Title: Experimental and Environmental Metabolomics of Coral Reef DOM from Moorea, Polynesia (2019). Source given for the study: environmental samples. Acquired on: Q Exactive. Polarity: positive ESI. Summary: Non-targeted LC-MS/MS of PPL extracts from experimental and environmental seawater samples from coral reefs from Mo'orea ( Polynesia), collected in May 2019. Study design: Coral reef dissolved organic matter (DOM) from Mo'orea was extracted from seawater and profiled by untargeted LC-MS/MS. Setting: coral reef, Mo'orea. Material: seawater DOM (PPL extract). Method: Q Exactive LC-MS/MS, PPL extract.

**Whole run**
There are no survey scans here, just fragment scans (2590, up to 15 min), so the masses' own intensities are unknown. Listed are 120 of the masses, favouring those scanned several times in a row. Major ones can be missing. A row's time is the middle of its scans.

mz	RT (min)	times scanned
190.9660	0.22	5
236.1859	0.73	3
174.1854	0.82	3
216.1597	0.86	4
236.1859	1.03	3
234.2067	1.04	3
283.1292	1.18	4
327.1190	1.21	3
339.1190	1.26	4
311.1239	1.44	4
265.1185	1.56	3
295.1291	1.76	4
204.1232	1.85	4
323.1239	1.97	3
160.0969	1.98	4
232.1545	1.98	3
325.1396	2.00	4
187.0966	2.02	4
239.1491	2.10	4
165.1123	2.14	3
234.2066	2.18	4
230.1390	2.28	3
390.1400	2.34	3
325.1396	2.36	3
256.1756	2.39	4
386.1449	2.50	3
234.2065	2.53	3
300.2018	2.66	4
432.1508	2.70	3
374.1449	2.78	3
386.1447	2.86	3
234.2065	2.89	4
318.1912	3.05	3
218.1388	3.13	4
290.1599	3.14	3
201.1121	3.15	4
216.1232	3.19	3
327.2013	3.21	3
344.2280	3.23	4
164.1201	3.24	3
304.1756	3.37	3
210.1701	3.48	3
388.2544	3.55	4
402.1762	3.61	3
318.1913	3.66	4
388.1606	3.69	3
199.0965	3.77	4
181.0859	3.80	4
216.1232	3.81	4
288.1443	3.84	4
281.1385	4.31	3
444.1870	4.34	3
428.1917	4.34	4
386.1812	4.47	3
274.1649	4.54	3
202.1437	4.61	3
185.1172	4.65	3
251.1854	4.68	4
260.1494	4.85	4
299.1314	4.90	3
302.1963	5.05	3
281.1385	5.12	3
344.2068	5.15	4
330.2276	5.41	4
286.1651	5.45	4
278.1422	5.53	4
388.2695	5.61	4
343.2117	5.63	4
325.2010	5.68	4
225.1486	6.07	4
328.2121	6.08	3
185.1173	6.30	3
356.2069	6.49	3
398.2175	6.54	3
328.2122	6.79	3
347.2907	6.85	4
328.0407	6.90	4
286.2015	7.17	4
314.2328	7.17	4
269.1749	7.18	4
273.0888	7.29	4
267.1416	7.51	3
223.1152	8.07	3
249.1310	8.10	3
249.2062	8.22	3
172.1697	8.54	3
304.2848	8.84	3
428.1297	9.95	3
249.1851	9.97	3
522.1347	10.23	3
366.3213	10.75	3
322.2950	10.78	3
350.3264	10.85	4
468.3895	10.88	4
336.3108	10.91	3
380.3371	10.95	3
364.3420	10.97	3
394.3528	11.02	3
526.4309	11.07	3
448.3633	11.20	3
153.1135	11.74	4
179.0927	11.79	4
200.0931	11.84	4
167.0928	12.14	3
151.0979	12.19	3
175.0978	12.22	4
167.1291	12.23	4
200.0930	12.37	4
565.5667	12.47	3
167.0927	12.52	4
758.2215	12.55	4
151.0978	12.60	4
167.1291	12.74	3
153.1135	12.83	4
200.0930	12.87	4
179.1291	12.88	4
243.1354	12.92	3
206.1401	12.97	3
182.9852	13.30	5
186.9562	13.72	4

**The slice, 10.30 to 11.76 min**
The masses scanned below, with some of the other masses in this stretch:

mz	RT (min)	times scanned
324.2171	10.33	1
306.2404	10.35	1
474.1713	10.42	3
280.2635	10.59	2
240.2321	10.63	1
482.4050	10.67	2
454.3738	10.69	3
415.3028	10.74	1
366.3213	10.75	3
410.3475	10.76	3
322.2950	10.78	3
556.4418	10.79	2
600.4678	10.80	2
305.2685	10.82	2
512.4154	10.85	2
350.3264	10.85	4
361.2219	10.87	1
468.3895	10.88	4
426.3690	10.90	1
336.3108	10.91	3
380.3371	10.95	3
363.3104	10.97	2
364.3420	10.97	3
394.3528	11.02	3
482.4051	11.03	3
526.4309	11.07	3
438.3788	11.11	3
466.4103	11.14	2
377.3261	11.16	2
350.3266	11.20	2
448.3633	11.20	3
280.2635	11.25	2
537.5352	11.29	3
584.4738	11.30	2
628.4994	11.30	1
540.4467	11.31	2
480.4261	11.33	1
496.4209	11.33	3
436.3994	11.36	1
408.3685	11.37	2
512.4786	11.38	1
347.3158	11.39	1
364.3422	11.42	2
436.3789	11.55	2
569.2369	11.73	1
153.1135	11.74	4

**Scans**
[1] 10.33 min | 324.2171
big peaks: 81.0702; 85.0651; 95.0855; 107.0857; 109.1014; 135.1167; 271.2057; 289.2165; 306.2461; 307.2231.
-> Likely formula C18H26O4 ([M+NH4]+, ion C18H30NO4+). A better scan would help confirm this. Confidence 0.91.
Peak formulas, by exact mass: 81.0702 C6H9+; 85.0651 C5H9O+; 95.0855 C7H11+; 107.0857 C8H11+; 109.1014 C8H13+; 135.1167 C10H15+

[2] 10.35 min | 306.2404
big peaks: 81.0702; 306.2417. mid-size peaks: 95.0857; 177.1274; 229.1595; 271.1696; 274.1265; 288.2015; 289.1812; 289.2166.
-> Composition C17H33NNaO2+; not identified further. Another ion of the same compound would help confirm this.

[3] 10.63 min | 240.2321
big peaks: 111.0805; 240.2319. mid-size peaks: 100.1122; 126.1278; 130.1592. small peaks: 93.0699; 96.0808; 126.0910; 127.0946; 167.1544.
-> Likely formula C15H29NO ([M+H]+, ion C15H30NO+). Confidence 0.87.
Peak formulas, by exact mass: 93.0699 C7H9+; 96.0808 C6H10N+; 100.1122 C6H14N+; 111.0805 C7H11O+; 126.0910 C7H12NO+; 126.1278 C8H16N+; 130.1592 C8H20N+; 240.2319 precursor

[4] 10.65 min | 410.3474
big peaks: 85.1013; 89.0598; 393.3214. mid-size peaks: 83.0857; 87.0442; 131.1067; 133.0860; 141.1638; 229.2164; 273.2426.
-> Tentatively 2-[2-[2-[2-(2-undecoxyethoxy)ethoxy]ethoxy]ethoxy]ethanol, CCCCCCCCCCCOCCOCCOCCOCCOCCO or a related isomer (C21H44O6, [M+NH4]+). Confidence 0.51.
Peak formulas, by exact mass: 83.0857 C6H11+; 85.1013 C6H13+; 87.0442 C4H7O2+; 131.1067 C7H15O2+; 141.1638 C10H21+; 393.3214 C21H45O6+ (loss of NH3)

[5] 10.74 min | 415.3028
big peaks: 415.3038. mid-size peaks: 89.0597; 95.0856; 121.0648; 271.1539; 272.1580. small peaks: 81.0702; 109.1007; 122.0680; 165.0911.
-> Comes out with scan 4, and together they fit one molecule, C21H44O6, as [M+NH4]+ there and [M+Na]+ here. The ion is then C21H44NaO6+.
Peak formulas, by exact mass: 81.0702 C6H9+; 95.0856 C7H11+; 109.1007 C8H13+; 121.0648 C8H9O+; 165.0911 C10H13O2+; 415.3038 precursor

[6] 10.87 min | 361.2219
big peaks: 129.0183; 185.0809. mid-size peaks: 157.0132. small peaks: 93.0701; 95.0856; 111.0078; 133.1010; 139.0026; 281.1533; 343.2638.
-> Tributyl citrate, CCCCOC(=O)CC(O)(CC(=O)OCCCC)C(=O)OCCCC or a close isomer (C18H32O7, [M+H]+). Confidence 0.99.
Possible structures for C18H32O7 [M+H]+ (probability): Tributyl citrate, CCCCOC(=O)CC(O)(CC(=O)OCCCC)C(=O)OCCCC 29%; tris(2-methylpropyl) 2-hydroxypropane-1,2,3-tricarboxylate, CC(C)COC(=O)CC(O)(CC(=O)OCC(C)C)C(=O)OCC(C)C 4%; something else 67%
Peak formulas, by exact mass: 111.0078 C5H3O3+; 129.0183 C5H5O4+; 157.0132 C6H5O5+; 185.0809 C9H13O4+

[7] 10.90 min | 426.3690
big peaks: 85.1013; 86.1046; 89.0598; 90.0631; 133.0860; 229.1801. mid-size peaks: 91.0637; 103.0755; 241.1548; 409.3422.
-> Ion formula probably C24H48N3O3+. Confidence 0.80.
Peak formulas, by exact mass: 85.1013 C6H13+; 103.0755 C5H11O2+; 229.1801 C13H25O3+; 241.1548 C12H21N2O3+; 409.3422 C24H45N2O3+ (loss of NH3)

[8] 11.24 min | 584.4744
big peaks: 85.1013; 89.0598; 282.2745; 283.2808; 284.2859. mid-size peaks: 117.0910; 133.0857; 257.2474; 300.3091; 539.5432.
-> Tentatively CCCCCCCCOCCOCCOCCOCCOCCOCCOCCOCCOCCCCCC or a related isomer (C30H62O9, [M+NH4]+). Confidence 0.52.
Peak formulas, by exact mass: 85.1013 C6H13+; 89.0598 C4H9O2+; 117.0910 C6H13O2+; 133.0857 C6H13O3+; 257.2474 C16H33O2+

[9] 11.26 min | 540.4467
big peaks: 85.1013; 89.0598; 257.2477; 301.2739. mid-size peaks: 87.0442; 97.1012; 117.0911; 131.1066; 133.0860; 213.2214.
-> Tentatively CCCCCCCCCCCCCCOCCOCCOCCOCCOCCOCCOCCO or a related isomer (C28H58O8, [M+NH4]+). Confidence 0.52. Class: Organooxygen compounds.
Possible structures for C28H58O8 [M+NH4]+ (probability): CCCCCCCCCCCCCCOCCOCCOCCOCCOCCOCCOCCO 16%; CCCCCCCCCCCCOCC(C)OCC(C)OCCOCCOCCOCCOCCO 6%; something else 78%
Peak formulas, by exact mass: 85.1013 C6H13+; 87.0442 C4H7O2+; 97.1012 C7H13+; 117.0911 C6H13O2+; 131.1066 C7H15O2+; 213.2214 C14H29O+; 257.2477 C16H33O2+

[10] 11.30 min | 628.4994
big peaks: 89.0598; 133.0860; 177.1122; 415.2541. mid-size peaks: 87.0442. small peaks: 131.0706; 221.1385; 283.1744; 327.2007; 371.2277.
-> Tentatively CCCCCCCCCCCCCCOCCOCCOCCOCCOCCOCCOCCOCCOCCO or a related isomer (C32H66O10, [M+NH4]+). Confidence 0.66.
Peak formulas, by exact mass: 87.0442 C4H7O2+; 89.0598 C4H9O2+; 133.0860 C6H13O3+; 177.1122 C8H17O4+; 221.1385 C10H21O5+; 415.2541 C18H39O10+

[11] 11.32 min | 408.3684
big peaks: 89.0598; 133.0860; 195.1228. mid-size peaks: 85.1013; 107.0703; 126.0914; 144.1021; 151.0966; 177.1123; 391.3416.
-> Tentatively 2-[2-[2-(2-tetradecoxyethoxy)ethoxy]ethoxy]ethanol, CCCCCCCCCCCCCCOCCOCCOCCOCCO or a related isomer (C22H46O5, [M+NH4]+). Confidence 0.62. Class: Organooxygen compounds.
Peak formulas, by exact mass: 85.1013 C6H13+; 107.0703 C4H11O3+; 151.0966 C6H15O4+; 195.1228 C8H19O5+; 391.3416 C22H47O5+ (loss of NH3)

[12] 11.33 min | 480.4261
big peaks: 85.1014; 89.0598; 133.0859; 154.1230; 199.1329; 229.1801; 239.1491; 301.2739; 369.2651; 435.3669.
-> Ion formula probably C26H58NO6+. A better scan would help confirm this. Confidence 0.72.
Peak formulas, by exact mass: 85.1014 C6H13+; 154.1230 C9H16NO+; 199.1329 C11H19O3+; 229.1801 C13H25O3+; 239.1491 C10H23O6+

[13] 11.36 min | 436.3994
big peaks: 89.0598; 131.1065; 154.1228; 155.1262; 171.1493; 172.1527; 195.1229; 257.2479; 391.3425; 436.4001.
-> Ion formula probably C24H54NO5+. Confidence 0.79.
Peak formulas, by exact mass: 131.1065 C7H15O2+; 154.1228 C9H16NO+; 195.1229 C8H19O5+; 391.3425 C22H47O5+ (loss of C2H7N); 436.4001 precursor

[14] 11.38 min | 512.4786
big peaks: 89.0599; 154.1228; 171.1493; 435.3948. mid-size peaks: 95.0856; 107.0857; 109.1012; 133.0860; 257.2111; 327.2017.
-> Small ions: 171.1493 C9H19N2O+, 154.1228 C9H16NO+, 133.0860 C6H13O3+, 109.1012 C8H13+, 107.0857 C8H11+, 95.0856 C7H11+, 89.0599 C4H9O2+. Often a marker: 133.0860 (polyethylene glycol unit), 89.0599 (polyethylene glycol unit); isomers are possible.

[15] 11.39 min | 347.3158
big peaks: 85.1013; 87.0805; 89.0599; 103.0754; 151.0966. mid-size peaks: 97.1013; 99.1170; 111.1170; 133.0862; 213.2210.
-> Likely formula C20H42O4 ([M+H]+, ion C20H43O4+). Confidence 0.98. Class: Organooxygen compounds.
Possible structures for C20H42O4 [M+H]+ (probability): 2-[2-(2-tetradecoxyethoxy)ethoxy]ethanol, CCCCCCCCCCCCCCOCCOCCOCCO 16%; CCCCCCCCCCCCOCCOCC(C)OCC(C)O (in silico) 5%; something else 79%
Peak formulas, by exact mass: 85.1013 C6H13+; 87.0805 C5H11O+; 97.1013 C7H13+; 99.1170 C7H15+; 103.0754 C5H11O2+; 111.1170 C8H15+; 151.0966 C6H15O4+; 213.2210 C14H29O+

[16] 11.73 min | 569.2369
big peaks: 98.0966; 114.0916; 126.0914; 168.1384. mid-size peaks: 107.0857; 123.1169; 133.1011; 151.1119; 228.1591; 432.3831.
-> Small ions: 168.1384 C10H18NO+, 151.1119 C10H15O+, 133.1011 C10H13+, 126.0914 C7H12NO+, 123.1169 C9H15+, 114.0916 C6H12NO+, 107.0857 C8H11+, 98.0966 C6H12N+.

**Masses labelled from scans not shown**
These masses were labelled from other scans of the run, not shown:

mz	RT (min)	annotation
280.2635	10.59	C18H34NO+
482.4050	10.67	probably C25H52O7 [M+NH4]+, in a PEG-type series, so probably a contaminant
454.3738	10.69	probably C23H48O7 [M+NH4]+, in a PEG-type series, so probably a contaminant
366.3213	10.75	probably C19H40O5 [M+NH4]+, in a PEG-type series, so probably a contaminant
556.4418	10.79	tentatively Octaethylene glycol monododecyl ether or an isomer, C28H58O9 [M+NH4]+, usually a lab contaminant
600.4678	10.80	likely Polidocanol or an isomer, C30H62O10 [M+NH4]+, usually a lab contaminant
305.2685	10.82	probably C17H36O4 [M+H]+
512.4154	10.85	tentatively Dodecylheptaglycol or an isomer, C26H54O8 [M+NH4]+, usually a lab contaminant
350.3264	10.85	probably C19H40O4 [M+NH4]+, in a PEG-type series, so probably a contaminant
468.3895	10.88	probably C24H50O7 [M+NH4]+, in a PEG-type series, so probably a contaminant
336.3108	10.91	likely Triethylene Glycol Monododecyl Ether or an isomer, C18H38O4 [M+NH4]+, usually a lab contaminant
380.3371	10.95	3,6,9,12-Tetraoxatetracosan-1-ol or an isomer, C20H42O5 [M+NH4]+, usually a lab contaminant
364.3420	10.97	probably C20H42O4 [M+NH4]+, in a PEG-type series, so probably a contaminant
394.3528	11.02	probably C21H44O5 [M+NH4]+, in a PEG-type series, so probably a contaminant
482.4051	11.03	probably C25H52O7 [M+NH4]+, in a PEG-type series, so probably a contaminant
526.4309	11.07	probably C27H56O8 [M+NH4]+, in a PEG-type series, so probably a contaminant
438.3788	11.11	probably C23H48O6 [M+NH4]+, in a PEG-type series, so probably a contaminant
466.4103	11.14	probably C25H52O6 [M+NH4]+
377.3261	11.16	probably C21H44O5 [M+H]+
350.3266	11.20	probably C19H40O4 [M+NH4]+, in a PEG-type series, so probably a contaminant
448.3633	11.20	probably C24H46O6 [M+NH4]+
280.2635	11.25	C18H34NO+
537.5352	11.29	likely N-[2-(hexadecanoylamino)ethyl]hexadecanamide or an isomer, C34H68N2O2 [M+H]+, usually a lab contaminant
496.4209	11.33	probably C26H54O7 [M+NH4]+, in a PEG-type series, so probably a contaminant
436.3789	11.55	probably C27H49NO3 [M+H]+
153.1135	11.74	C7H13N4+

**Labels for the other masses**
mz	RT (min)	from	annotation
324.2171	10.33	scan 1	probably C18H26O4 [M+NH4]+
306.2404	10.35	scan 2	probably C17H33NNaO2+
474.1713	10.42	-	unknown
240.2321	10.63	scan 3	probably C15H29NO [M+H]+
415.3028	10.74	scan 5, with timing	probably [M+Na]+ of the molecule that gives 410.3475 (C21H44O6), usually a lab contaminant
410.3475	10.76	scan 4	tentatively 2-[2-[2-[2-(2-undecoxyethoxy)ethoxy]ethoxy]ethoxy]ethanol or an isomer, C21H44O6 [M+NH4]+, usually a lab contaminant
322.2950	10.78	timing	probably [M+NH4]+ of the molecule that gives 305.2685 (C17H36O4)
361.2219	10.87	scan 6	Tributyl citrate or an isomer, C18H32O7 [M+H]+, usually a lab contaminant
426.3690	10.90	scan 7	tentatively C24H48N3O3+
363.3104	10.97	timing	probably [M+H]+ of the molecule that gives 380.3371 (3,6,9,12-Tetraoxatetracosan-1-ol or an isomer), usually a lab contaminant
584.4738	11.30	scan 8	tentatively CCCCCCCCOCCOCCOCCOCCOCCOCCOCCOCCOCCCCCC or an isomer, C30H62O9 [M+NH4]+, usually a lab contaminant
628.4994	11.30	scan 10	tentatively CCCCCCCCCCCCCCOCCOCCOCCOCCOCCOCCOCCOCCOCCO or an isomer, C32H66O10 [M+NH4]+, usually a lab contaminant
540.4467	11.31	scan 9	tentatively CCCCCCCCCCCCCCOCCOCCOCCOCCOCCOCCOCCO or an isomer, C28H58O8 [M+NH4]+, usually a lab contaminant
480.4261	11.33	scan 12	tentatively C26H58NO6+
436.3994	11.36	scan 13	tentatively C24H54NO5+
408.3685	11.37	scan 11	tentatively 2-[2-[2-(2-tetradecoxyethoxy)ethoxy]ethoxy]ethanol or an isomer, C22H46O5 [M+NH4]+, usually a lab contaminant
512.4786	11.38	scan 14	unknown
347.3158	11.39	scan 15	probably C20H42O4 [M+H]+
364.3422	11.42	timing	probably [M+NH4]+ of the molecule that gives 347.3158 (C20H42O4)
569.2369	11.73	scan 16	unknown

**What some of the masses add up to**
- At 10.76 min, 2 masses probably come from one molecule, tentatively 2-[2-[2-[2-(2-undecoxyethoxy)ethoxy]ethoxy]ethoxy]ethanol or an isomer (C21H44O6), usually a lab contaminant: 410.3475 [M+NH4]+ and 415.3028 [M+Na]+.
- At 10.82 min, 2 masses probably come from one molecule, C17H36O4: 305.2685 [M+H]+ and 322.2950 [M+NH4]+.
- At 10.95 min, 2 masses probably come from one molecule, 3,6,9,12-Tetraoxatetracosan-1-ol or an isomer (C20H42O5), usually a lab contaminant: 380.3371 [M+NH4]+ and 363.3104 [M+H]+.
- At 11.39 min, 2 masses probably come from one molecule, C20H42O4: 347.3158 [M+H]+ and 364.3422 [M+NH4]+.